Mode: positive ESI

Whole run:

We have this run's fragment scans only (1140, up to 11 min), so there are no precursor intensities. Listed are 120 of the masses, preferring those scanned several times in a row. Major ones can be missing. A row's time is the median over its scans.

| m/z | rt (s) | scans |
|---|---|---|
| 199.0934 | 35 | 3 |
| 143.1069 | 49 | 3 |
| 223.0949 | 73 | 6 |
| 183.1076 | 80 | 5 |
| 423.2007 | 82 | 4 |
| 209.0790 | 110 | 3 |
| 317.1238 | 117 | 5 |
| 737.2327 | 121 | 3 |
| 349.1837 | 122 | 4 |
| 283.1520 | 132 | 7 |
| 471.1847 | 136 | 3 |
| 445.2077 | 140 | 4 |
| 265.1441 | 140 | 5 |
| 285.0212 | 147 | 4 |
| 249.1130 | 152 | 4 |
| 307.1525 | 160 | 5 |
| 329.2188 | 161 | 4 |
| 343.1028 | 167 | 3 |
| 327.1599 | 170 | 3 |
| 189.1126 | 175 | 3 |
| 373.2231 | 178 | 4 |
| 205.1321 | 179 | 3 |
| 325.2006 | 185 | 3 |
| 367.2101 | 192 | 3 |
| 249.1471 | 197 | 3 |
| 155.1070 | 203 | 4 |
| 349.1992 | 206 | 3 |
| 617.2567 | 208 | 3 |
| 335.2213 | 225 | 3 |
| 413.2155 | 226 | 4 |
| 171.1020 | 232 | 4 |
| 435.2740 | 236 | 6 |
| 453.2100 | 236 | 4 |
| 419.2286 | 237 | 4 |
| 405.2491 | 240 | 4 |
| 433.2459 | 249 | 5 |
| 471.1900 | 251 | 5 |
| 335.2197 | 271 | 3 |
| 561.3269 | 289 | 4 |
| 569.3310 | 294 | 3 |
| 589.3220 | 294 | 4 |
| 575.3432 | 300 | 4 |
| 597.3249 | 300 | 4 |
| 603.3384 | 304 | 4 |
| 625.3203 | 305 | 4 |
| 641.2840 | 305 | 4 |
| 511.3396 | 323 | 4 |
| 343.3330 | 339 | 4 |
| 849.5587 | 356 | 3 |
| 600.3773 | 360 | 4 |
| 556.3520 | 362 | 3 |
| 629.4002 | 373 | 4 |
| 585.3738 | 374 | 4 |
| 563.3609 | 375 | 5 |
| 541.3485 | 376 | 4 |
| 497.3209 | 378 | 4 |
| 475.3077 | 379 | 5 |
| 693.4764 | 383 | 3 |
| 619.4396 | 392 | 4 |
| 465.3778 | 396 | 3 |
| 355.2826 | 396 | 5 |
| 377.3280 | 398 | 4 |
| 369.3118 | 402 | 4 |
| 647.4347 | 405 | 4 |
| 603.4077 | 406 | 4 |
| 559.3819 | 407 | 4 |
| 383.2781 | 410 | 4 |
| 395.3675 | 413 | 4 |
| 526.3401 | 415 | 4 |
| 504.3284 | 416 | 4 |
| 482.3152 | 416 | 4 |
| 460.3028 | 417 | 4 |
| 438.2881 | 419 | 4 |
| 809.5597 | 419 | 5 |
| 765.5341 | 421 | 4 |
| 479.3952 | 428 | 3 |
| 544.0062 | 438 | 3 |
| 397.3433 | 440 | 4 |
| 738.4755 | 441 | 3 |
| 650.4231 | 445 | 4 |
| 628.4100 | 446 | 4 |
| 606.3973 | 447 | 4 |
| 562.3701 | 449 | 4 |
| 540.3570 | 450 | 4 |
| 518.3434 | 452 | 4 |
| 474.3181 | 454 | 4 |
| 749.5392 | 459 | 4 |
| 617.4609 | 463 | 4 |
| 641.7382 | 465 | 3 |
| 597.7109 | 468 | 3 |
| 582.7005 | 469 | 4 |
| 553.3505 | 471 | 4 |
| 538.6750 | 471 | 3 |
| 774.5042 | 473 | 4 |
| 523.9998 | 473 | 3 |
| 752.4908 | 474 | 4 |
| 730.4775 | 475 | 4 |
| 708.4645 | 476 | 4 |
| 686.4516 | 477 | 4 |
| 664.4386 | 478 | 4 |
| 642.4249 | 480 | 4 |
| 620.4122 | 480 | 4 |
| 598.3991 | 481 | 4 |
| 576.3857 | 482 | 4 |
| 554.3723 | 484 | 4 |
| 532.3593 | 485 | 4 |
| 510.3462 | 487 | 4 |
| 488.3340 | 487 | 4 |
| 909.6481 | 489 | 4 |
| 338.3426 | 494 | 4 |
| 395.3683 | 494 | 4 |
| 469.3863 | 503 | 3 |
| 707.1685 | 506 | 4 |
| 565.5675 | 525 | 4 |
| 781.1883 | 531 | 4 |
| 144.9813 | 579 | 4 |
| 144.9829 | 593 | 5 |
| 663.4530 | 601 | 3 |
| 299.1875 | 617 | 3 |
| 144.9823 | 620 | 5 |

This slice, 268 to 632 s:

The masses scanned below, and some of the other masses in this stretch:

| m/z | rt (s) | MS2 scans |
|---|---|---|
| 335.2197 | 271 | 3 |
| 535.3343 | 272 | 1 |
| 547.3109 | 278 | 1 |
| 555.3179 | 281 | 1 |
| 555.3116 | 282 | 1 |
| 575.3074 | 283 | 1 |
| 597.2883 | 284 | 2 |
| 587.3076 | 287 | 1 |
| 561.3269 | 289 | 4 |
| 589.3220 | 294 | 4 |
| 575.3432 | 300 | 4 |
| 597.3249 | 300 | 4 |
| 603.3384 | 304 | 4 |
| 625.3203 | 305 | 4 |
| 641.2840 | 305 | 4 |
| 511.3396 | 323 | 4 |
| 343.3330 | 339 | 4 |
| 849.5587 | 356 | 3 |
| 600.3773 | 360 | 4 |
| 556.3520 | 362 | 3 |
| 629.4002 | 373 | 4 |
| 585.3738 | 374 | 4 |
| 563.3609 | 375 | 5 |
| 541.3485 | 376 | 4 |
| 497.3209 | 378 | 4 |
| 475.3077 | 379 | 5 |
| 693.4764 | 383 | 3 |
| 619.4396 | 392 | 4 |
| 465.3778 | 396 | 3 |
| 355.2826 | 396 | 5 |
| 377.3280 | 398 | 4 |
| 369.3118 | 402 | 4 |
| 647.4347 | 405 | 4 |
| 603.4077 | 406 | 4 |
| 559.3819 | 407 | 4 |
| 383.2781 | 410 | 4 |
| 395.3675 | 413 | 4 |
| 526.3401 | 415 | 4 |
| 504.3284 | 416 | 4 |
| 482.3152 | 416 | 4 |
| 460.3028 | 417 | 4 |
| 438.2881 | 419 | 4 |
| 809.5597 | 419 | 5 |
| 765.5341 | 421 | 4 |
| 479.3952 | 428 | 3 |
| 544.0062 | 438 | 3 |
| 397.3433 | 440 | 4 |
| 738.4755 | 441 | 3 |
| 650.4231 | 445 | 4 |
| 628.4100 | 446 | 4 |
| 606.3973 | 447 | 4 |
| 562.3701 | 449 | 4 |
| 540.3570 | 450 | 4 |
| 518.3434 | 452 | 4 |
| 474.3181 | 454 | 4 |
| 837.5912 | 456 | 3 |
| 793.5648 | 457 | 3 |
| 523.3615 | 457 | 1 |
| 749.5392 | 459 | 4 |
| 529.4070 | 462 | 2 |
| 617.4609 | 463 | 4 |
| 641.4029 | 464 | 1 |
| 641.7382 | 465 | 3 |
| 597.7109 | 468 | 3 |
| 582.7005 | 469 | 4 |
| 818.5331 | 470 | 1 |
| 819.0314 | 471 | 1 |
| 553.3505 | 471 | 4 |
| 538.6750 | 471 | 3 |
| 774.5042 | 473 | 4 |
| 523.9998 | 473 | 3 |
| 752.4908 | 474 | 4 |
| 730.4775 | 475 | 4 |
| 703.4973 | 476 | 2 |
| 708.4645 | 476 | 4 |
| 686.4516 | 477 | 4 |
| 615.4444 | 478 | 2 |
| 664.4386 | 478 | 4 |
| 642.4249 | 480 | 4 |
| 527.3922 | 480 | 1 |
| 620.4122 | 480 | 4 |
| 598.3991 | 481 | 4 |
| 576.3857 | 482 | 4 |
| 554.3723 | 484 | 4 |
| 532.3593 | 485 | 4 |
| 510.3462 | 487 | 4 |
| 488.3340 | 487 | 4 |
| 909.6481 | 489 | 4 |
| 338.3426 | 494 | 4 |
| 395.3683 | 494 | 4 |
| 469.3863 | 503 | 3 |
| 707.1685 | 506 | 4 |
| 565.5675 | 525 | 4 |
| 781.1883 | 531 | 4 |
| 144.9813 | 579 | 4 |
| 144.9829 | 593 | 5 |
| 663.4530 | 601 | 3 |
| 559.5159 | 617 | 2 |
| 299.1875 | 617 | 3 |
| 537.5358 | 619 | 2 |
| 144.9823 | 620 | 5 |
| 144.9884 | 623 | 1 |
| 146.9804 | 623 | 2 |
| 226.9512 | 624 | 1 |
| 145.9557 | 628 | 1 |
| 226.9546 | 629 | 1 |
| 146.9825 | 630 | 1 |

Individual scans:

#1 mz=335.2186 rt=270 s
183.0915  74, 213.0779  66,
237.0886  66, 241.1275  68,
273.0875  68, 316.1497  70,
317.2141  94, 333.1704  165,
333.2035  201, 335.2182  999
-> Best ion formula, uncertain: C18H32NaO4+. A better scan would help confirm this.

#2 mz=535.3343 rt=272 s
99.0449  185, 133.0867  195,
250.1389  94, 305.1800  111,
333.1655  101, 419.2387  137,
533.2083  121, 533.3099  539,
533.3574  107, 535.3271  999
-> Formula: undetermined. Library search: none.

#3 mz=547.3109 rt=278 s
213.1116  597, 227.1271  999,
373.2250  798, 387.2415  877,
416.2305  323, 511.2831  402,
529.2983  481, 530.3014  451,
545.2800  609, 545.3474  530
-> Losses from the precursor: H2O to 529.2983. Formula: undetermined. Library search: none.

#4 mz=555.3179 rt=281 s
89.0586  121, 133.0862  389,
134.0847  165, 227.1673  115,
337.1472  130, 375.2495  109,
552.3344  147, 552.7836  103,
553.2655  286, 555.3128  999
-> Fragments with one fitting formula: 133.0862 C6H13O3+. Commonly read as 133.0862 (polyethylene glycol unit), though other structures fit. Formula: undetermined. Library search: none.

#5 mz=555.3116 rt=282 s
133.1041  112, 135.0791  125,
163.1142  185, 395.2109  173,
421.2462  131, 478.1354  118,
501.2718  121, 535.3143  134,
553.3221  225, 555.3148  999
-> Best ion formula, uncertain: C27H48NaO10+. This ion alone may not settle the call.

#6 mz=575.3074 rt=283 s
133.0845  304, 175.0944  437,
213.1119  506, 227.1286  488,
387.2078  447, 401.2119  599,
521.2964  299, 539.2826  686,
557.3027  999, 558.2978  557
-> Best ion formula, uncertain: C28H47O12+. A better scan would help confirm this.

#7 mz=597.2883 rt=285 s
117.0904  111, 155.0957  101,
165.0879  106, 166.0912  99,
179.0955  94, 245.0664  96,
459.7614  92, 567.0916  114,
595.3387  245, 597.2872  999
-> Best ion formula, uncertain: C28H46NaO12+. A better scan would help confirm this.

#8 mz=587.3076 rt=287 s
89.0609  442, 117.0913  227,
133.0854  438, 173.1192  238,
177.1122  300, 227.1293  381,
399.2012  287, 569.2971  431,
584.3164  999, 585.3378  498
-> Losses from the precursor: H2O to 569.2971. Fragments with one fitting formula: 117.0913 C6H13O2+. Formula: undetermined. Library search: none.

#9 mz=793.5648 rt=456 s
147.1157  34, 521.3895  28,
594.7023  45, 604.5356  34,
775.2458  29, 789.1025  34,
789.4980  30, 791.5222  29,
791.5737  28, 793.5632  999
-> Ion formula C40H82NaO13+; adduct and structure open. This ion alone may not settle the call.

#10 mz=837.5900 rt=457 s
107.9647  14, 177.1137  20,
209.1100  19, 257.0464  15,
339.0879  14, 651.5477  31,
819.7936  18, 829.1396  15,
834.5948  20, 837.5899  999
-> Best ion formula, uncertain: C42H86NaO14+. This ion alone may not settle the call.

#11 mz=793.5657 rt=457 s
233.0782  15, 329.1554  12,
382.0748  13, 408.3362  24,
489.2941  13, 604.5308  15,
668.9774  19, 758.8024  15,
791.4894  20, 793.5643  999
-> Best ion formula, uncertain: C40H82NaO13+. This ion alone may not settle the call.

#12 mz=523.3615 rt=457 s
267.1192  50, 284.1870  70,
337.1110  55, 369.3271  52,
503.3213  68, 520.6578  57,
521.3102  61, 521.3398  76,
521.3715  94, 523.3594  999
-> Best ion formula, uncertain: C28H52NaO7+. A better scan would help confirm this.

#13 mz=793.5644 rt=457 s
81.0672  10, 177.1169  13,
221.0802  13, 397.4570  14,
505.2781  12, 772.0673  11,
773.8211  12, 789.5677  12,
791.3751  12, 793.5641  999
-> Best ion formula, uncertain: C40H82NaO13+. This ion alone may not settle the call.

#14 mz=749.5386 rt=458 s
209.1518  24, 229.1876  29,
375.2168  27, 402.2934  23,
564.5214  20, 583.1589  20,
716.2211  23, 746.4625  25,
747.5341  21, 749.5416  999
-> Best ion formula, uncertain: C38H78NaO12+. This ion alone may not settle the call.

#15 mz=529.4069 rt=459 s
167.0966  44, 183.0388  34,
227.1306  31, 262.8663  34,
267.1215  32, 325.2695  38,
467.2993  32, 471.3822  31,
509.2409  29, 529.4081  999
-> Best ion formula, uncertain: C28H58NaO7+. This ion alone may not settle the call.

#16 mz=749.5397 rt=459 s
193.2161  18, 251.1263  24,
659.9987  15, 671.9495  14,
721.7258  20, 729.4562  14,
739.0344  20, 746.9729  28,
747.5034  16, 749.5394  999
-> Ion formula C38H78NaO12+; adduct and structure open. This ion alone may not settle the call.

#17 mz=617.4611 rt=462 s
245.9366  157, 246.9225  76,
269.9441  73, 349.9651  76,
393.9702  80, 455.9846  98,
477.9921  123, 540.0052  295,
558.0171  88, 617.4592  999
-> Best ion formula, uncertain: C32H66NaO9+. This ion alone may not settle the call.

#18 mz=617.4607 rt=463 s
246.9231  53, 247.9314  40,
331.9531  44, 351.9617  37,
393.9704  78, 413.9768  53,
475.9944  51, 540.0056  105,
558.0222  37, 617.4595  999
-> Ion formula C32H66NaO9+; adduct and structure open. This ion alone may not settle the call.

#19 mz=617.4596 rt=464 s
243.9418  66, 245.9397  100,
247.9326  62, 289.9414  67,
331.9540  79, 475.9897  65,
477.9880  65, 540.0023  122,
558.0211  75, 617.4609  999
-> Best ion formula, uncertain: C32H66NaO9+. This ion alone may not settle the call.

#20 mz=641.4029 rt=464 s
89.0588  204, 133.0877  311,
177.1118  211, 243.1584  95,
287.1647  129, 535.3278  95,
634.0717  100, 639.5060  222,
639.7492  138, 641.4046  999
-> Best ion formula, uncertain: C36H58NaO8+.

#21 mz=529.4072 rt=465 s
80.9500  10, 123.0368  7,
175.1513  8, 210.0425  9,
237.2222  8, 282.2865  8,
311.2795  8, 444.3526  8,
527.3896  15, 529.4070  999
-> Ion formula C28H58NaO7+; adduct and structure open. This ion alone may not settle the call.

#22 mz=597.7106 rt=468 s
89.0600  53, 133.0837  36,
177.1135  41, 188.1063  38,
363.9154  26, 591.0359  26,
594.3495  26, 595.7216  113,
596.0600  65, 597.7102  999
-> Fragments with one fitting formula: 89.0600 C4H9O2+. Commonly read as 89.0600 (polyethylene glycol unit), though other structures fit. Formula: undetermined. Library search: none.

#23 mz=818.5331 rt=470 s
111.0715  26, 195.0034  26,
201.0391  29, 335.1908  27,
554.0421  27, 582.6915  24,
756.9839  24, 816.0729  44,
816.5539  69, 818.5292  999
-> Best ion formula, uncertain: C46H77NO9P+. A better scan would help confirm this.

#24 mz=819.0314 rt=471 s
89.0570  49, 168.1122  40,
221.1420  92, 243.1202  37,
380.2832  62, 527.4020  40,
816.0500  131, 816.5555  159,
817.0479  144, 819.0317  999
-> Fragments with one fitting formula: 168.1122 C8H14N3O+. Formula: undetermined. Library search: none.

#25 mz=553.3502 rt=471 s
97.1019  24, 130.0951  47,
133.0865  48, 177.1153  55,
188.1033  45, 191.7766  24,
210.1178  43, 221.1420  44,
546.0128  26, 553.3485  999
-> Best ion formula, uncertain: C32H50NaO6+. A better scan would help confirm this.

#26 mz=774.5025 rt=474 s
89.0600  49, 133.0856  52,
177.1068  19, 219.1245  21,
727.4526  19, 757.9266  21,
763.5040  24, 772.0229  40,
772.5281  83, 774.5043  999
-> Fragments with one fitting formula: 133.0856 C6H13O3+, 89.0600 C4H9O2+. Commonly read as 133.0856 (polyethylene glycol unit), 89.0600 (polyethylene glycol unit), though other structures fit. Formula: undetermined. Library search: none.

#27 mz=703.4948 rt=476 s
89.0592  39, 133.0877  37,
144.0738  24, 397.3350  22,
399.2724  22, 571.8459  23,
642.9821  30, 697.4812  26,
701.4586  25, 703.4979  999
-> Best ion formula, uncertain: C36H72NaO11+. A better scan would help confirm this.

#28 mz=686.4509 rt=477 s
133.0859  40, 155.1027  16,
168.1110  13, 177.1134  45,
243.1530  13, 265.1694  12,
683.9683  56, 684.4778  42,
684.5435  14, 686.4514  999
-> Fragments with one fitting formula: 133.0859 C6H13O3+. Commonly read as 133.0859 (polyethylene glycol unit), though other structures fit. Formula: undetermined. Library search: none.

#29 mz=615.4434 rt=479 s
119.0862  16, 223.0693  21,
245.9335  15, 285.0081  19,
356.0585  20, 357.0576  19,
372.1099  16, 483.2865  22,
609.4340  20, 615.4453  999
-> Ion formula C32H64NaO9+; adduct and structure open. This ion alone may not settle the call.

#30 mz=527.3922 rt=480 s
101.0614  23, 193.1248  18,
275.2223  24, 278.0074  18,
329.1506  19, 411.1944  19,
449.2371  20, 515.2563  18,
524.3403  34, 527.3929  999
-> Best ion formula, uncertain: C28H56NaO7+. This ion alone may not settle the call.

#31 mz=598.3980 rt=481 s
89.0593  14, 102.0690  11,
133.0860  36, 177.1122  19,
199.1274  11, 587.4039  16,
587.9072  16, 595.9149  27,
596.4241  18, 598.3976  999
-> Fragments with one fitting formula: 133.0860 C6H13O3+, 89.0593 C4H9O2+. Commonly read as 133.0860 (polyethylene glycol unit), 89.0593 (polyethylene glycol unit), though other structures fit. Formula: undetermined. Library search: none.

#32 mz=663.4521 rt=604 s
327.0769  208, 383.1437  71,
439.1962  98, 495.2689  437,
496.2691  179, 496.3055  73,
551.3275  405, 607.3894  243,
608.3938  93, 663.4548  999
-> Ion formula C42H64O4P+; adduct and structure open. A better scan would help confirm this.

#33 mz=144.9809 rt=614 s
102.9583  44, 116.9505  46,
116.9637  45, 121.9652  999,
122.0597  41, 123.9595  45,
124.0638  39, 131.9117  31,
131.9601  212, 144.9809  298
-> Reads as inorganic or metal-containing ion. Estimated probability 0.80.

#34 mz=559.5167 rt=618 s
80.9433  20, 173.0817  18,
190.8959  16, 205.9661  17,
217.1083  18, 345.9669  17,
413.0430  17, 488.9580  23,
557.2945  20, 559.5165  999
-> Best ion formula, uncertain: C34H68N2NaO2+. This ion alone may not settle the call.

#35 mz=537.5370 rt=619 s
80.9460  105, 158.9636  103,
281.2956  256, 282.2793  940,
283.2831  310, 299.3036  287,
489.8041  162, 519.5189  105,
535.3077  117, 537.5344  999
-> Ion formula C34H69N2O2+; adduct and structure open. A better scan would help confirm this.

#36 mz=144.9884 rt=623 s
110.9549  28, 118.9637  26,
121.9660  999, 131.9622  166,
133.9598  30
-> Reads as inorganic or metal-containing ion. Estimated probability 0.80.

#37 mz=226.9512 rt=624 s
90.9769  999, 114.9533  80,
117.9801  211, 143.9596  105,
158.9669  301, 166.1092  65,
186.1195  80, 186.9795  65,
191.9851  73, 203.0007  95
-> Reads as salt cluster ion. Estimated probability 0.80.

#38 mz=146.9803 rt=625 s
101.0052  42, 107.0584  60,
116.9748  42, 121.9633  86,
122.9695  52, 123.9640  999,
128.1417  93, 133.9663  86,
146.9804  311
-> Reads as inorganic or metal-containing ion. Estimated probability 0.80.

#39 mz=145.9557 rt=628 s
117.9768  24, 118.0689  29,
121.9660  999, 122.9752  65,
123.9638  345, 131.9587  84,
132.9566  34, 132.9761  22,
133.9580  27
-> Reads as inorganic or metal-containing ion. Estimated probability 0.80.

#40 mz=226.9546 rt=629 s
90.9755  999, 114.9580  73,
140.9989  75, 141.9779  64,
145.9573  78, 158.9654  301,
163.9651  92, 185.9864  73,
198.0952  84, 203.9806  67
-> Reads as inorganic or metal-containing ion. A better scan would help confirm this. Estimated probability 0.58.

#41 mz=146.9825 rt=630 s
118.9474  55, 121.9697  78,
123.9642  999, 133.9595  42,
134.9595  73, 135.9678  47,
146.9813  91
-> Reads as inorganic or metal-containing ion. Estimated probability 0.80.

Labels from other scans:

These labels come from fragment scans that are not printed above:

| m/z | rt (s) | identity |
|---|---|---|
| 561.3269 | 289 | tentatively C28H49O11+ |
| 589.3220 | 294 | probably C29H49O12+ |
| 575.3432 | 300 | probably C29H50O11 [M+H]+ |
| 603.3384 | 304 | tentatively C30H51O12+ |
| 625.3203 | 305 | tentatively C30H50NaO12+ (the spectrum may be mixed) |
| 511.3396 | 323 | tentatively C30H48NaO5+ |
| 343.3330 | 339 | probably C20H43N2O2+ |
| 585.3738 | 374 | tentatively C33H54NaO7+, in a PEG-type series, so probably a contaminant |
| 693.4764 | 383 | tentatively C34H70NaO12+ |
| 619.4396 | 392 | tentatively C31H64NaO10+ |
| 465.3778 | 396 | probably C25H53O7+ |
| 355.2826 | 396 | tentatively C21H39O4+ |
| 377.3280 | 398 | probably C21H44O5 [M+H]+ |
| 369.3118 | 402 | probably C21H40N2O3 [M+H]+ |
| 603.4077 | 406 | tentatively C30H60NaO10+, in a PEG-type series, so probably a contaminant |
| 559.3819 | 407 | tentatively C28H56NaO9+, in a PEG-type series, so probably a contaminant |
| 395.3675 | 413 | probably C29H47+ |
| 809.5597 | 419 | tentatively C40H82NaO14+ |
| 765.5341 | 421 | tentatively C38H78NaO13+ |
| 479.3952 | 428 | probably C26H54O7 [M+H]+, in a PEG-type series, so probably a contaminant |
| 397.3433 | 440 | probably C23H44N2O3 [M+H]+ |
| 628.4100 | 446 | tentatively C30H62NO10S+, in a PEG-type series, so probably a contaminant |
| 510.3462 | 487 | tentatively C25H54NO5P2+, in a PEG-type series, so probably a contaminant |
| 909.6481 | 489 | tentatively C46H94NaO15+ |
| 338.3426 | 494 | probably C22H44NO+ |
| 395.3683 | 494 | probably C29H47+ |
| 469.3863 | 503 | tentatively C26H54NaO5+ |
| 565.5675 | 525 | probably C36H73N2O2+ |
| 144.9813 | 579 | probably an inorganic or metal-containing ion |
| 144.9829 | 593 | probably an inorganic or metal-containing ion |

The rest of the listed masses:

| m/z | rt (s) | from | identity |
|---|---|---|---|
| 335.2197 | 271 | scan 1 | tentatively C18H32NaO4+ |
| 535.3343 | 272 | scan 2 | unknown |
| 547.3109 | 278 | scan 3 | unknown |
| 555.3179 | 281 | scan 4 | unknown |
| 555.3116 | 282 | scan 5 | tentatively C27H48NaO10+ |
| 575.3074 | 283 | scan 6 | tentatively C28H47O12+ |
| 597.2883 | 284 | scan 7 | tentatively C28H46NaO12+ |
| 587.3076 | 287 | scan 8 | unknown |
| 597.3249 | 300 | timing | probably [M+Na]+ of the molecule that gives 575.3432 (C29H50O11) |
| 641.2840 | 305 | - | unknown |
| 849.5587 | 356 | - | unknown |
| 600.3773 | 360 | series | probably a PEG-type polymer or detergent, in a series 44.026 Da apart in neutral mass |
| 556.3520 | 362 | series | probably a PEG-type polymer or detergent, in a series 44.026 Da apart in neutral mass |
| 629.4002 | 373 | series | probably a PEG-type polymer or detergent, in a series 44.026 Da apart in neutral mass |
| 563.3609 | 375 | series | probably a PEG-type polymer or detergent, in a series 44.026 Da apart in neutral mass |
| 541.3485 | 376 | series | probably a PEG-type polymer or detergent, in a series 44.026 Da apart in neutral mass |
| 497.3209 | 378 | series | probably a PEG-type polymer or detergent, in a series 44.026 Da apart in neutral mass |
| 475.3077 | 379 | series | probably a PEG-type polymer or detergent, in a series 44.026 Da apart in neutral mass |
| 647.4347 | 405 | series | probably a PEG-type polymer or detergent, in a series 44.026 Da apart in neutral mass |
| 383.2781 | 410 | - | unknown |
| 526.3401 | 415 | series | probably a PEG-type polymer or detergent, in a series 44.026 Da apart in neutral mass |
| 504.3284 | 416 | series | probably a PEG-type polymer or detergent, in a series 44.026 Da apart in neutral mass |
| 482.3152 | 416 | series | probably a PEG-type polymer or detergent, in a series 44.026 Da apart in neutral mass |
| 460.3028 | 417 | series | probably a PEG-type polymer or detergent, in a series 44.026 Da apart in neutral mass |
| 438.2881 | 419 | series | probably a PEG-type polymer or detergent, in a series 44.026 Da apart in neutral mass |
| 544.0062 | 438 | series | probably a PEG-type polymer or detergent, in a series 44.026 Da apart in neutral mass |
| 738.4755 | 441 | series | probably a PEG-type polymer or detergent, in a series 44.026 Da apart in neutral mass |
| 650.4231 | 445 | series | probably a PEG-type polymer or detergent, in a series 44.026 Da apart in neutral mass |
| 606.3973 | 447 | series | probably a PEG-type polymer or detergent, in a series 44.026 Da apart in neutral mass |
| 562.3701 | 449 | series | probably a PEG-type polymer or detergent, in a series 44.026 Da apart in neutral mass |
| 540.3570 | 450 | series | probably a PEG-type polymer or detergent, in a series 44.026 Da apart in neutral mass |
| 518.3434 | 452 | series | probably a PEG-type polymer or detergent, in a series 44.026 Da apart in neutral mass |
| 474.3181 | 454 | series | probably a PEG-type polymer or detergent, in a series 44.026 Da apart in neutral mass |
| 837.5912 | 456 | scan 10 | tentatively C42H86NaO14+ |
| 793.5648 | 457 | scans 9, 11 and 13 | probably C40H82NaO13+ |
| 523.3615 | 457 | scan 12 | tentatively C28H52NaO7+ |
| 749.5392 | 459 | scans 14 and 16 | tentatively C38H78NaO12+ |
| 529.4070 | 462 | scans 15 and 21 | tentatively C28H58NaO7+ |
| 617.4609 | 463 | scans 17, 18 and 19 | tentatively C32H66NaO9+ |
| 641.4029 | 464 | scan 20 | tentatively C36H58NaO8+, in a PEG-type series, so probably a contaminant |
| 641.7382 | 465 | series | probably a PEG-type polymer or detergent, in a series 44.026 Da apart in neutral mass |
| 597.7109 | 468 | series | probably a PEG-type polymer or detergent, in a series 44.026 Da apart in neutral mass |
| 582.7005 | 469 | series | probably a PEG-type polymer or detergent, in a series 44.026 Da apart in neutral mass |
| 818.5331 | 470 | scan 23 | tentatively C46H77NO9P+, in a PEG-type series, so probably a contaminant |
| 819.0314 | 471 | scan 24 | unknown |
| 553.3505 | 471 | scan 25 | tentatively C32H50NaO6+, in a PEG-type series, so probably a contaminant |
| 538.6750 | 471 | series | probably a PEG-type polymer or detergent, in a series 44.026 Da apart in neutral mass |
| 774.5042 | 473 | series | probably a PEG-type polymer or detergent, in a series 44.026 Da apart in neutral mass |
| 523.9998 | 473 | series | probably a PEG-type polymer or detergent, in a series 44.026 Da apart in neutral mass |
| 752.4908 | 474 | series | probably a PEG-type polymer or detergent, in a series 44.026 Da apart in neutral mass |
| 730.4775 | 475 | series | probably a PEG-type polymer or detergent, in a series 44.026 Da apart in neutral mass |
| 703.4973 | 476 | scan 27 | tentatively C36H72NaO11+ |
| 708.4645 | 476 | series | probably a PEG-type polymer or detergent, in a series 44.026 Da apart in neutral mass |
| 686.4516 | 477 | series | probably a PEG-type polymer or detergent, in a series 44.026 Da apart in neutral mass |
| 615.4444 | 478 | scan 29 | probably C32H64NaO9+ |
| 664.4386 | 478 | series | probably a PEG-type polymer or detergent, in a series 44.026 Da apart in neutral mass |
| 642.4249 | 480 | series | probably a PEG-type polymer or detergent, in a series 44.026 Da apart in neutral mass |
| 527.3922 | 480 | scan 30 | tentatively C28H56NaO7+ |
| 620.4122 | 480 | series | probably a PEG-type polymer or detergent, in a series 44.026 Da apart in neutral mass |
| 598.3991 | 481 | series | probably a PEG-type polymer or detergent, in a series 44.026 Da apart in neutral mass |
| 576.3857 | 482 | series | probably a PEG-type polymer or detergent, in a series 44.026 Da apart in neutral mass |
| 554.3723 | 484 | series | probably a PEG-type polymer or detergent, in a series 44.026 Da apart in neutral mass |
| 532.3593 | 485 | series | probably a PEG-type polymer or detergent, in a series 44.026 Da apart in neutral mass |
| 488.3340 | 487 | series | probably a PEG-type polymer or detergent, in a series 44.026 Da apart in neutral mass |
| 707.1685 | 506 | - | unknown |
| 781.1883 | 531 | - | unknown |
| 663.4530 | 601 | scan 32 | probably C42H64O4P+ |
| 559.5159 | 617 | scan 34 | tentatively C34H68N2NaO2+ |
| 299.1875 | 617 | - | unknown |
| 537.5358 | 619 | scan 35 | probably C34H69N2O2+ |
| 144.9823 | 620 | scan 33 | probably an inorganic or metal-containing ion |
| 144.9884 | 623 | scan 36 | probably an inorganic or metal-containing ion |
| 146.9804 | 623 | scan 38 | probably an inorganic or metal-containing ion |
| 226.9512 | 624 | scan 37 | probably a salt cluster ion |
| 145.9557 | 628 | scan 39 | probably an inorganic or metal-containing ion |
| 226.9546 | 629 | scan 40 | probably an inorganic or metal-containing ion |
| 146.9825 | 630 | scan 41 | probably an inorganic or metal-containing ion |

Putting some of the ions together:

- At 300 s, 2 masses probably come from one molecule, C29H50O11: 575.3432 [M+H]+ and 597.3249 [M+Na]+.